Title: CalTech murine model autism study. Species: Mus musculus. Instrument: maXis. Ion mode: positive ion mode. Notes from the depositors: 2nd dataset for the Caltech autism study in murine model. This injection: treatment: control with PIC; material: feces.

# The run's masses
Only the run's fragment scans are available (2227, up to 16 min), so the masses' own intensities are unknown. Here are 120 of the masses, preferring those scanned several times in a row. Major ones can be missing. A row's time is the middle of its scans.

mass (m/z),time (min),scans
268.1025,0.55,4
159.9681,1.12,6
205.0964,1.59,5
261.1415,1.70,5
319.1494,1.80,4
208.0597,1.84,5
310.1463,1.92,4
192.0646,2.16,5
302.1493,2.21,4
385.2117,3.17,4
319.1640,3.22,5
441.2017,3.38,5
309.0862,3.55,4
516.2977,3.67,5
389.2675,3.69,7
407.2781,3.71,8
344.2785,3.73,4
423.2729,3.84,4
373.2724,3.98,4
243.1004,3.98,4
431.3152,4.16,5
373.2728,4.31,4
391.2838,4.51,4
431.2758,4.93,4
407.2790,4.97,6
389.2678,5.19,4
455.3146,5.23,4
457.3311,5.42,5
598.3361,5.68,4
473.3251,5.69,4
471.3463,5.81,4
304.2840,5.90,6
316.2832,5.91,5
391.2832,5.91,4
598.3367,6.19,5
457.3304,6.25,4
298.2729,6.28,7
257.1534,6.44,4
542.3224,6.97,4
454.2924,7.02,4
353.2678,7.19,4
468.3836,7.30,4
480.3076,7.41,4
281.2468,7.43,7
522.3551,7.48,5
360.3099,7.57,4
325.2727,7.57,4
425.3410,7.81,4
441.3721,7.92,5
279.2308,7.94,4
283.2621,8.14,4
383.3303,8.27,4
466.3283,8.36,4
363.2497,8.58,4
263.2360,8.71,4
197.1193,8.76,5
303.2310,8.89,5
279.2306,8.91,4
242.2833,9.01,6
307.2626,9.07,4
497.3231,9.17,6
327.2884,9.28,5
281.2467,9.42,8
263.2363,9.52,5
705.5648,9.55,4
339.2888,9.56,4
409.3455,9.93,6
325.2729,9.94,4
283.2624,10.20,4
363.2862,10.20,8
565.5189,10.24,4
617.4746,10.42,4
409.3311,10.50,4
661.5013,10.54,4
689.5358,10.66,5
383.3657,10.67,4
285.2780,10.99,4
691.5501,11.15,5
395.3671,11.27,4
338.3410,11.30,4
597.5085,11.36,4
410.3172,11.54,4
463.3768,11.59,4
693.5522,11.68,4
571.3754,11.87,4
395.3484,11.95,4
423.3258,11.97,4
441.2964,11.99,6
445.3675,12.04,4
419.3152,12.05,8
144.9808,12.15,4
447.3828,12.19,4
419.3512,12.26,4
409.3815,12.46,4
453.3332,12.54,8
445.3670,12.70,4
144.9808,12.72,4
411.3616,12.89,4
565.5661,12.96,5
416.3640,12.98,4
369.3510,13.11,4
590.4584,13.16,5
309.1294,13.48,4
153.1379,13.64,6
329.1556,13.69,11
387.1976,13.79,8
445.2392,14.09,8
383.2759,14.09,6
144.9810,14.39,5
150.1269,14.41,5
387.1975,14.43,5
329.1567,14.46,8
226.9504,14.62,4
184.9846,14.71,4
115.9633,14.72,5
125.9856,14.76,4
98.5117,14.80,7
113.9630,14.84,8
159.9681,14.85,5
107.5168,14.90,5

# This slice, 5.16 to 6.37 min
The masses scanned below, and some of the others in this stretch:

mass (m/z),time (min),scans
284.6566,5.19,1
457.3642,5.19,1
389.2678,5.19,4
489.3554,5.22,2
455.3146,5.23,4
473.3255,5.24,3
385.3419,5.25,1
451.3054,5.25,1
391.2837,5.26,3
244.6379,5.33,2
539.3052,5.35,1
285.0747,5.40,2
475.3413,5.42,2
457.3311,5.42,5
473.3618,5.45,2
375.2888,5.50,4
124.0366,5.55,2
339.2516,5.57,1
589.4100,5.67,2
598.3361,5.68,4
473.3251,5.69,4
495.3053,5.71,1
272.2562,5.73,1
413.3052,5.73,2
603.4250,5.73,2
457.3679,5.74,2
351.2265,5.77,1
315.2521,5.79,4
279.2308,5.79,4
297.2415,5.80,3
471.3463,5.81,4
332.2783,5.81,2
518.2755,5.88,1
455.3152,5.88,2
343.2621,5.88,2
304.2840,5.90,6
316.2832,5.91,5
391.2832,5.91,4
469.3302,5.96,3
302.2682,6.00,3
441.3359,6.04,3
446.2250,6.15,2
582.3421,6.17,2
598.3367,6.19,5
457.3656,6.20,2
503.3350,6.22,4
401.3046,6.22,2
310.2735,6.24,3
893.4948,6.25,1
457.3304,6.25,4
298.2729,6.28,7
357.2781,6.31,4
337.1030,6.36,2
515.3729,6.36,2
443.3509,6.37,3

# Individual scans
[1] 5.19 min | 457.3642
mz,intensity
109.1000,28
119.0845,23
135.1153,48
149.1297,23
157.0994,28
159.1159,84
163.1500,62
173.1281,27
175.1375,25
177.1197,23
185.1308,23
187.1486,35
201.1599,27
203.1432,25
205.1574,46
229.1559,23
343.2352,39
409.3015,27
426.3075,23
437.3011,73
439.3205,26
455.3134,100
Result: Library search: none. Formula: undetermined. Low-mass fragments fit 159.1159 C12H15+, 119.0845 C9H11+, 109.1000 C8H13+.

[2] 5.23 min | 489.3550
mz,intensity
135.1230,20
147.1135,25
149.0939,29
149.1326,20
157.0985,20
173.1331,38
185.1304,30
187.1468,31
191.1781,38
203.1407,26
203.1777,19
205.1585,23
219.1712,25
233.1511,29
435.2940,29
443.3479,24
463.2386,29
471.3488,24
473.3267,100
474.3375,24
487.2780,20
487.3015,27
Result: The ion is C30H49O5+. Some main peaks are unassigned, so the spectrum may be mixed.

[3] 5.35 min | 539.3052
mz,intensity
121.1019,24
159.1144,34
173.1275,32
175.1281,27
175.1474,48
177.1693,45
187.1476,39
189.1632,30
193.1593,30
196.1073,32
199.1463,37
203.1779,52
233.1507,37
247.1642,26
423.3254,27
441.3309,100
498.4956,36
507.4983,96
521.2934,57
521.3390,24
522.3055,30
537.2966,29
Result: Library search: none. Formula: undetermined. Mass differences fit H2O to 521.2934.

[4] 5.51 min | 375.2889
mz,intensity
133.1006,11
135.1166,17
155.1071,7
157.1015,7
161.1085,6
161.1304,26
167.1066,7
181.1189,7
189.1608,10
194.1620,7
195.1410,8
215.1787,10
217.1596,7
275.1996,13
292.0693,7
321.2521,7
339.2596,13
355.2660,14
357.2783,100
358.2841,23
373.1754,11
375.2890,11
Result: The ion is C24H39O3+. Confidence 1.00.
Assigned peaks: 133.1006 C10H13+; 135.1166 C10H15+; 167.1066 C10H15O2+; 215.1787 C16H23+; 275.1996 C18H27O2+; 357.2783 C24H37O2+ loss of H2O; 375.2890 C24H39O3+ (precursor)

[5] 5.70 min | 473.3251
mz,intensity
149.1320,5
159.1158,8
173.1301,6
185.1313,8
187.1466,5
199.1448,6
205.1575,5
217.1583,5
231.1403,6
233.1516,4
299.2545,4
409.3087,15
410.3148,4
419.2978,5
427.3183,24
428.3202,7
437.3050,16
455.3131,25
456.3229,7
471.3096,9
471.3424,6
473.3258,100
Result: The ion is C29H45O5+. Confidence 1.00.
Assigned peaks: 149.1320 C11H17+; 159.1158 C12H15+; 185.1313 C14H17+; 187.1466 C14H19+; 205.1575 C14H21O+; 217.1583 C15H21O+; 233.1516 C15H21O2+; 409.3087 C28H41O2+ loss of CH2O2 + H2O; 427.3183 C28H43O3+ loss of CH2O2; 437.3050 C29H41O3+ loss of 2 H2O; 455.3131 C29H43O4+ loss of H2O; 456.3229 C29H44O4+•; 473.3258 C29H45O5+ (precursor)

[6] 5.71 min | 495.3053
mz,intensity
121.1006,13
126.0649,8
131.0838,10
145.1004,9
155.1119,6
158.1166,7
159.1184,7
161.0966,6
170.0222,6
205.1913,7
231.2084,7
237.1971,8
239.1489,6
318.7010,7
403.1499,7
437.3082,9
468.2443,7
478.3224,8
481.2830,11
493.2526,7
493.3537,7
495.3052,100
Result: Best ion formula, uncertain: C29H44NaO5+. Another ion of the same compound would help confirm this.

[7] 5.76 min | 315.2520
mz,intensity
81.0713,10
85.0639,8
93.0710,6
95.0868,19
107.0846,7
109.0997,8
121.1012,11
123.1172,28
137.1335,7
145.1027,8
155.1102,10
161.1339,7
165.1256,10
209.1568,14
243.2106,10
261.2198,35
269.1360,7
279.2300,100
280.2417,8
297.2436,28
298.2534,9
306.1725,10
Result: The ion is C18H35O4+. Another ion of the same compound would help confirm this. Confidence 0.94.
Assigned peaks: 85.0639 C5H9O+; 107.0846 C8H11+; 109.0997 C8H13+; 121.1012 C9H13+; 123.1172 C9H15+; 243.2106 C18H27+; 261.2198 C18H29O+ loss of 3 H2O; 279.2300 C18H31O2+ loss of 2 H2O

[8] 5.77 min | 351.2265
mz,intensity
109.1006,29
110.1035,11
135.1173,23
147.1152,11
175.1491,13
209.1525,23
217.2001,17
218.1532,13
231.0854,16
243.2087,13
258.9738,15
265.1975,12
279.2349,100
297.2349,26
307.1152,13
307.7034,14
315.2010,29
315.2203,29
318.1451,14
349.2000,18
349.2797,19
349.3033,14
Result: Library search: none. Formula: undetermined. Low-mass fragments fit 109.1006 C8H13+.

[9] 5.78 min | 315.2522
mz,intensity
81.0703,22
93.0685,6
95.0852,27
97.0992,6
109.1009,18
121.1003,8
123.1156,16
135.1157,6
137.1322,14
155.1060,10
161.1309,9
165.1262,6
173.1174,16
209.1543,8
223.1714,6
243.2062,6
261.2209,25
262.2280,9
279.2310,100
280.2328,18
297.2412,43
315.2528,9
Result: The ion is C18H35O4+. Confidence 1.00.
Assigned peaks: 81.0703 C6H9+; 93.0685 C7H9+; 95.0852 C7H11+; 109.1009 C8H13+; 121.1003 C9H13+; 123.1156 C9H15+; 135.1157 C10H15+; 137.1322 C10H17+; 155.1060 C9H15O2+; 161.1309 C12H17+; 165.1262 C11H17O+; 173.1174 C9H17O3+; 261.2209 C18H29O+ loss of 3 H2O; 279.2310 C18H31O2+ loss of 2 H2O; 297.2412 C18H33O3+ loss of H2O; 315.2528 C18H35O4+ (precursor)

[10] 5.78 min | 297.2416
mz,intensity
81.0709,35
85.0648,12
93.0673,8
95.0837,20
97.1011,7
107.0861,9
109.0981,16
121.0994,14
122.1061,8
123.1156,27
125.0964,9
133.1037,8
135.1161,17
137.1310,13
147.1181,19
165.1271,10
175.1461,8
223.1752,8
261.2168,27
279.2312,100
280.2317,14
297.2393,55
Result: The ion is C18H33O3+. May be an in-source fragment. Confidence 1.00.
Assigned peaks: 85.0648 C5H9O+; 97.1011 C7H13+; 123.1156 C9H15+; 125.0964 C8H13O+; 135.1161 C10H15+; 137.1310 C10H17+; 165.1271 C11H17O+; 279.2312 C18H31O2+ loss of H2O; 297.2393 C18H33O3+ (precursor)

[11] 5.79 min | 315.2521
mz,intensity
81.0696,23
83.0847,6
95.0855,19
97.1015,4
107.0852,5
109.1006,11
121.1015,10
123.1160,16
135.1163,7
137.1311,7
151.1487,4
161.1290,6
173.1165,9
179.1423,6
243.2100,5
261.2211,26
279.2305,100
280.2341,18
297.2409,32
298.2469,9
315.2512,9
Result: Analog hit: 1beta,3alpha,7alpha-Trihydroxy-5beta-cholan-24-oic Acid | CC(CCC(=O)O)C1CCC2C3C(O)CC4CC(O)CC(O)C4(C)C3CCC12C | [M+H-H2O]+ | delta -76.0313 | -C6H4. Ion formula C18H35O4+. The formula is firmer than the structure.
Assigned peaks: 81.0696 C6H9+; 83.0847 C6H11+; 95.0855 C7H11+; 97.1015 C7H13+; 107.0852 C8H11+; 109.1006 C8H13+; 121.1015 C9H13+; 123.1160 C9H15+; 135.1163 C10H15+; 137.1311 C10H17+; 243.2100 C18H27+; 261.2211 C18H29O+ loss of 3 H2O; 279.2305 C18H31O2+ loss of 2 H2O; 297.2409 C18H33O3+ loss of H2O; 315.2512 C18H35O4+ (precursor)

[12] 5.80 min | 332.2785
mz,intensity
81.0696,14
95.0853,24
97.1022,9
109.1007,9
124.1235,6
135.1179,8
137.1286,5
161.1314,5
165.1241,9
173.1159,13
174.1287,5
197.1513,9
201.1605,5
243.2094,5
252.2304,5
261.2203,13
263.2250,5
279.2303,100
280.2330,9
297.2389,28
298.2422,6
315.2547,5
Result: Likely formula C18H34O4 ([M+NH4]+, ion C18H38NO4+). Confidence 0.93.
Assigned peaks: 81.0696 C6H9+; 95.0853 C7H11+; 109.1007 C8H13+; 161.1314 C12H17+; 173.1159 C9H17O3+; 243.2094 C18H27+; 252.2304 C16H30NO+; 261.2203 C18H29O+; 279.2303 C18H31O2+ loss of 2 H2O + NH3

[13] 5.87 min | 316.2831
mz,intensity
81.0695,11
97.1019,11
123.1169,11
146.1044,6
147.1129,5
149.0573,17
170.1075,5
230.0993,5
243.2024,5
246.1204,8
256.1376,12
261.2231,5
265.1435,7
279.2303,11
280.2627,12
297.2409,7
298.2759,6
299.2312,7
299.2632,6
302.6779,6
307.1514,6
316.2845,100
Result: Best ion formula, uncertain: C18H38NO3+.

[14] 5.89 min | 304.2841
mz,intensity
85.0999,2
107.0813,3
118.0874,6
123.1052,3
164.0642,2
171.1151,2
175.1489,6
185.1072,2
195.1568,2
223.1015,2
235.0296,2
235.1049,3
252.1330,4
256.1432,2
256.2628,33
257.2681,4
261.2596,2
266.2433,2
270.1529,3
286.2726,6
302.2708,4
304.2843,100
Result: The ion is C17H38NO3+. Confidence 0.90.
Assigned peaks: 85.0999 C6H13+; 256.2628 C16H34NO+ loss of CH4O2; 286.2726 C17H36NO2+ loss of H2O; 304.2843 C17H38NO3+ (precursor)

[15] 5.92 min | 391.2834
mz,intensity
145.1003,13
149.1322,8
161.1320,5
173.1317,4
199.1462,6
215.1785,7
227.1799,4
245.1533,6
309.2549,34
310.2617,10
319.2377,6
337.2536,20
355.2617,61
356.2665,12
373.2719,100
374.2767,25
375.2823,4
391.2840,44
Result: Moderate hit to 12-Ketolithocholic acid, CC(CCC(=O)O)C1CCC2C3CCC4CC(O)CCC4(C)C3CC(=O)C12C; C24H38O4 as [M+H]+. The formula is firmer than the structure.
Assigned peaks: 145.1003 C11H13+; 149.1322 C11H17+; 161.1320 C12H17+; 199.1462 C15H19+; 215.1785 C16H23+; 245.1533 C16H21O2+; 309.2549 C23H33+; 355.2617 C24H35O2+ loss of 2 H2O; 373.2719 C24H37O3+ loss of H2O; 391.2840 C24H39O4+ (precursor)

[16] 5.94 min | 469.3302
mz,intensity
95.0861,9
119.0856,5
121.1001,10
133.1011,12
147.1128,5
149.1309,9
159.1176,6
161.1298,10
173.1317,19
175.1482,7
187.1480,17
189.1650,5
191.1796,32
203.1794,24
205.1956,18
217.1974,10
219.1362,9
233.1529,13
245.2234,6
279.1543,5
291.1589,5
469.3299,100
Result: The ion is C30H45O4+. Confidence 1.00.
Assigned peaks: 119.0856 C9H11+; 121.1001 C9H13+; 133.1011 C10H13+; 149.1309 C11H17+; 173.1317 C13H17+; 175.1482 C13H19+; 187.1480 C14H19+; 191.1796 C14H23+; 203.1794 C15H23+; 219.1362 C14H19O2+; 233.1529 C15H21O2+; 291.1589 C17H23O4+; 469.3299 C30H45O4+ (precursor)

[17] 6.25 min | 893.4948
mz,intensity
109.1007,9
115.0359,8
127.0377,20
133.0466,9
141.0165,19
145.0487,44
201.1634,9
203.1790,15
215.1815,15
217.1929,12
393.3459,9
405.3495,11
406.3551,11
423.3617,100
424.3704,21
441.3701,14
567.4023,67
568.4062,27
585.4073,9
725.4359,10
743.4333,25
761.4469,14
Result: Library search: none. Formula: undetermined. Low-mass fragments fit 109.1007 C8H13+.

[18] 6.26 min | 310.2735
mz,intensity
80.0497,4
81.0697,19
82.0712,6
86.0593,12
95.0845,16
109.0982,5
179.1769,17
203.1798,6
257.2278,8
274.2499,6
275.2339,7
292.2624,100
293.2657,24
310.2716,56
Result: The ion is C19H36NO2+. A better scan would help confirm this. Confidence 0.97.
Assigned peaks: 80.0497 C5H6N+; 81.0697 C6H9+; 86.0593 C4H8NO+; 95.0845 C7H11+; 292.2624 C19H34NO+ loss of H2O; 310.2716 C19H36NO2+ (precursor)

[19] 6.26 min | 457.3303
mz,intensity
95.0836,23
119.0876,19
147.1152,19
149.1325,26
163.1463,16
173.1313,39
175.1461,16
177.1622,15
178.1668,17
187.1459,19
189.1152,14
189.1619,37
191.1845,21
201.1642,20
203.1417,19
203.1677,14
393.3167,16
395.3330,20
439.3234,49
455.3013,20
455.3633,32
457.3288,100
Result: The ion is C29H45O4+.

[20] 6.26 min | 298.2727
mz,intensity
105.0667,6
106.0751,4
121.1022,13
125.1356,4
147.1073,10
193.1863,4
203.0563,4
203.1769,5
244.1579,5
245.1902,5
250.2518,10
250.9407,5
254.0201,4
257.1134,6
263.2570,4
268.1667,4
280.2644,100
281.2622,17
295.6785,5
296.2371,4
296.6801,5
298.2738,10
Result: Best ion formula, uncertain: C18H36NO2+.

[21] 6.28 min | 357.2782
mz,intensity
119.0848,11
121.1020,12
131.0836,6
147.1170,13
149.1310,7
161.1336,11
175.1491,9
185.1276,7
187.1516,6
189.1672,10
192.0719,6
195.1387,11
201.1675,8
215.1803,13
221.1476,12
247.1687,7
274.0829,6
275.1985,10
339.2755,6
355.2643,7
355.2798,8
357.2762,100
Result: The ion is C24H37O2+.

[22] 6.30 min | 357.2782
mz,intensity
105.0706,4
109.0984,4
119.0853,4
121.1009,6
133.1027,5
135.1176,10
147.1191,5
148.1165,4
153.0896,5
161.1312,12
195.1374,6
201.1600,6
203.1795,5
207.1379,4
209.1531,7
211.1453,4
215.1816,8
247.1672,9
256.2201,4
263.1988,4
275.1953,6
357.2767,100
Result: The ion is C24H37O2+.

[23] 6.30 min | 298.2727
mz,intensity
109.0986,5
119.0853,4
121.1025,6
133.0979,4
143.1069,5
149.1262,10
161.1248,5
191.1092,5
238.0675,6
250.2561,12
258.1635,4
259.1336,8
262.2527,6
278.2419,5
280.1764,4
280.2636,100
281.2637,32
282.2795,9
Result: Likely formula C18H35NO2 ([M+H]+, ion C18H36NO2+). Confidence 0.79.
Assigned peaks: 119.0853 C9H11+; 143.1069 C8H15O2+; 262.2527 C18H32N+ loss of 2 H2O; 280.2636 C18H34NO+ loss of H2O

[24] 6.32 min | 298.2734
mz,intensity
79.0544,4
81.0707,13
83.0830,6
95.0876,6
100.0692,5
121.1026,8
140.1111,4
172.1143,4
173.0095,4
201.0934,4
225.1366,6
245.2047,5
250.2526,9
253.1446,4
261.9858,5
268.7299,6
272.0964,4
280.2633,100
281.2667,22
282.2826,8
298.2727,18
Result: The ion is C18H36NO2+. A better scan would help confirm this. Confidence 0.96.
Assigned peaks: 79.0544 C6H7+; 250.2526 C17H32N+ loss of CH4O2; 280.2633 C18H34NO+ loss of H2O; 298.2727 C18H36NO2+ (precursor)

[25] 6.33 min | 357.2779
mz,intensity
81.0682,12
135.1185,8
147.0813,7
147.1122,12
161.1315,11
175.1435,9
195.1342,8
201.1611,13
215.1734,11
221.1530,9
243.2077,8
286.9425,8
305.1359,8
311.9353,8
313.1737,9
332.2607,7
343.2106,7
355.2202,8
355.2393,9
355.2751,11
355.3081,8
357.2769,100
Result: Best ion formula, uncertain: C24H37O2+.

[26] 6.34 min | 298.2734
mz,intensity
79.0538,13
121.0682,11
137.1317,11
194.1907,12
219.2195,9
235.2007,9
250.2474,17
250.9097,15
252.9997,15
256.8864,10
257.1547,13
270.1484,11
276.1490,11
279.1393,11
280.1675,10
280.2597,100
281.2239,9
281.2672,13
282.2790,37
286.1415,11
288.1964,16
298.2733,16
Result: The ion is C18H36NO2+.

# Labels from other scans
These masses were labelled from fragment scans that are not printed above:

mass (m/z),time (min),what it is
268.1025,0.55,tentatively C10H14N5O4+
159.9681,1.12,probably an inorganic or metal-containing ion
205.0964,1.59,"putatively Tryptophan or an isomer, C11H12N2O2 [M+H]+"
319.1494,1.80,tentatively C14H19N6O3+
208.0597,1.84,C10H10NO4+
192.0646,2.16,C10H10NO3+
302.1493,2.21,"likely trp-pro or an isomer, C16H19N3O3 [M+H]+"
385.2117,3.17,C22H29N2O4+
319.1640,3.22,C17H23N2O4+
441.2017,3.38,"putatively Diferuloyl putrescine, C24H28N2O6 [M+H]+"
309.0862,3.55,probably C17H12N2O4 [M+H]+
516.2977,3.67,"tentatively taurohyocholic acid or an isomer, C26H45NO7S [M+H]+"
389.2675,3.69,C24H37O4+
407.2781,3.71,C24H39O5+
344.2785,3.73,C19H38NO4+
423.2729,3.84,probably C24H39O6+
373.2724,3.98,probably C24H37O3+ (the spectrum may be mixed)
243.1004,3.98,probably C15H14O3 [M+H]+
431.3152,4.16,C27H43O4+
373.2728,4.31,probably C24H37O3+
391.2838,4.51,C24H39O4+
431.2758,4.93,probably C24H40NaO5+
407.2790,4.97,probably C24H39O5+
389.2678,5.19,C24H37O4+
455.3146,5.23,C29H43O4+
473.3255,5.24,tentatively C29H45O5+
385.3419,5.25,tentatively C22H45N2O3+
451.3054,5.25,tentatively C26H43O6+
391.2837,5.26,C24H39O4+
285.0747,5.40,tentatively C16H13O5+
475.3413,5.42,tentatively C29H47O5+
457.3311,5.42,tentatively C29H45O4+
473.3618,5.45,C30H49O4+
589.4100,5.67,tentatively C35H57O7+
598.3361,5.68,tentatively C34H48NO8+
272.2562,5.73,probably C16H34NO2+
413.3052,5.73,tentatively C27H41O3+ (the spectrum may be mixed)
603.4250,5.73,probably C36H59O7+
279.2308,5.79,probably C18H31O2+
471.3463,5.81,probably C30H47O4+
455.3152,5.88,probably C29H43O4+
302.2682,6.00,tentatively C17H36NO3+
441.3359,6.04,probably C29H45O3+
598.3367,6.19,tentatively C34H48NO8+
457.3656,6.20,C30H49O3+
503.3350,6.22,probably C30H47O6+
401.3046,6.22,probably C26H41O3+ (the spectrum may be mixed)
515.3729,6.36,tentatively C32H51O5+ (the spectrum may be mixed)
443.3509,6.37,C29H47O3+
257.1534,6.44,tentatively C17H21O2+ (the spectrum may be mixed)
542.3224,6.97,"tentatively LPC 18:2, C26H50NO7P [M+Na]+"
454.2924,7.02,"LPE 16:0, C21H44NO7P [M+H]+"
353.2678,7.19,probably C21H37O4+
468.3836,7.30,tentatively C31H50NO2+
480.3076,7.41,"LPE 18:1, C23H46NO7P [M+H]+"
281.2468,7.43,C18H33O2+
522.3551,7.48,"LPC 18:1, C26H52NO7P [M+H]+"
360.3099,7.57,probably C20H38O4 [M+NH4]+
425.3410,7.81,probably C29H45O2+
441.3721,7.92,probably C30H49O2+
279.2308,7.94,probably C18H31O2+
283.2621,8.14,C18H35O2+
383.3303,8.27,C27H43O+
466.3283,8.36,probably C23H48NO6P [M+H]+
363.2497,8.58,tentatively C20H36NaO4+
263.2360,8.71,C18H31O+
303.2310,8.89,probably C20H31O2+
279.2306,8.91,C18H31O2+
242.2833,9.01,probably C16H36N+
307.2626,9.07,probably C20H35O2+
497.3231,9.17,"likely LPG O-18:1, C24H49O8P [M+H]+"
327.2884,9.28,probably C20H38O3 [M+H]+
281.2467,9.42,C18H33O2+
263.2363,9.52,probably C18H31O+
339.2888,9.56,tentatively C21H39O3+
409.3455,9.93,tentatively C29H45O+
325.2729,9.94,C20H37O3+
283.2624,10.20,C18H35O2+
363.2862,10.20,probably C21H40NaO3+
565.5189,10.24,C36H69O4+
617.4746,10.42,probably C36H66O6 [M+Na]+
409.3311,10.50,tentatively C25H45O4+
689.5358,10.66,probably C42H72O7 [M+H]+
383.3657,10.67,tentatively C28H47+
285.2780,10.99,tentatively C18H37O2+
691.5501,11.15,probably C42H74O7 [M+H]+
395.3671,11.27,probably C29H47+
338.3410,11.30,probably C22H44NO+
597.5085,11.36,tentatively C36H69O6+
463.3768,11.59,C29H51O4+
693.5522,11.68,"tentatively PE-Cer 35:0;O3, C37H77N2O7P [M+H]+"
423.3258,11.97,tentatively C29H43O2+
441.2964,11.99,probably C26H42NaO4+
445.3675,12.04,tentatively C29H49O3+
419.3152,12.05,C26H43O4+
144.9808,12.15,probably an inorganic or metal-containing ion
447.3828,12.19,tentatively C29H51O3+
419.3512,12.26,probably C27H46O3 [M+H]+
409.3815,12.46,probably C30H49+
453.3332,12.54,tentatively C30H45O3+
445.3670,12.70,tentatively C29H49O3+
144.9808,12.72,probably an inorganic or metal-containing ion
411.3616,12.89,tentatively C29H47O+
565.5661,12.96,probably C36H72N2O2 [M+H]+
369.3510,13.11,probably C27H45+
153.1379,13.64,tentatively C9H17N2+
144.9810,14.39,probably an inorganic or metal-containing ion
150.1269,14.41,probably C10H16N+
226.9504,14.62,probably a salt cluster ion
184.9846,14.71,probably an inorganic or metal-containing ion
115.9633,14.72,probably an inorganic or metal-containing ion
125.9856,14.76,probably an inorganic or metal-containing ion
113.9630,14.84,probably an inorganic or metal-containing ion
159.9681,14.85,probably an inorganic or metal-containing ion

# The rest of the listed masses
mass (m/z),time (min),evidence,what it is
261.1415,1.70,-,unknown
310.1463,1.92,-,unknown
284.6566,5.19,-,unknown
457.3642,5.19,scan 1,unknown
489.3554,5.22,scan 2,probably C30H49O5+ (the spectrum may be mixed)
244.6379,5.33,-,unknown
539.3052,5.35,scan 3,unknown
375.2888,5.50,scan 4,C24H39O3+
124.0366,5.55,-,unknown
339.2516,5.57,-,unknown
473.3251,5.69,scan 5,C29H45O5+
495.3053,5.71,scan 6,tentatively C29H44NaO5+
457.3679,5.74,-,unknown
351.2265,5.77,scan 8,unknown
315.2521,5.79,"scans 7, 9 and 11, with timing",probably [M+H]+ of the molecule that gives 332.2783 (C18H34O4)
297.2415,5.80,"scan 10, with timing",probably [M+H-H2O]+ of the molecule that gives 332.2783 (C18H34O4)
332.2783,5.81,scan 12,probably C18H34O4 [M+NH4]+
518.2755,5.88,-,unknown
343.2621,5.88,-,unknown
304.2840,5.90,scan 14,C17H38NO3+
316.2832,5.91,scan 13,tentatively C18H38NO3+
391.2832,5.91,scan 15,"tentatively 12-Ketolithocholic acid or an isomer, C24H38O4 [M+H]+"
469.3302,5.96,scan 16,C30H45O4+
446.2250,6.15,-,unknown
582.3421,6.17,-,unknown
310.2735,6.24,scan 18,probably C19H36NO2+
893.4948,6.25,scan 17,unknown
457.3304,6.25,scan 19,probably C29H45O4+
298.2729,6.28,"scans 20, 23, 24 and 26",probably C18H35NO2 [M+H]+
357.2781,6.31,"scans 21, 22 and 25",probably C24H37O2+
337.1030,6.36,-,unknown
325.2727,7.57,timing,probably [M+H-H2O]+ of the molecule that gives 360.3099 (C20H38O4)
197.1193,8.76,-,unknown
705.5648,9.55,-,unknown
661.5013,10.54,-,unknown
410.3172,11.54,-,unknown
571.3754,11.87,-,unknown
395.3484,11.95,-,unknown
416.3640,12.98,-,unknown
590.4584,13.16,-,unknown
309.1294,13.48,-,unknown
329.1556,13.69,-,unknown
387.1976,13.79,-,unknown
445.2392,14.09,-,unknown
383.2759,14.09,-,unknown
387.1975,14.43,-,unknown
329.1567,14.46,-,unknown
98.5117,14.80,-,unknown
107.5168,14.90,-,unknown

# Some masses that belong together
- At 5.81 min, 3 masses probably come from one molecule, C18H34O4: 332.2783 [M+NH4]+, 315.2521 [M+H]+ and 297.2415 [M+H-H2O]+.
- At 7.57 min, 2 masses probably come from one molecule, C20H38O4: 360.3099 [M+NH4]+ and 325.2727 [M+H-H2O]+.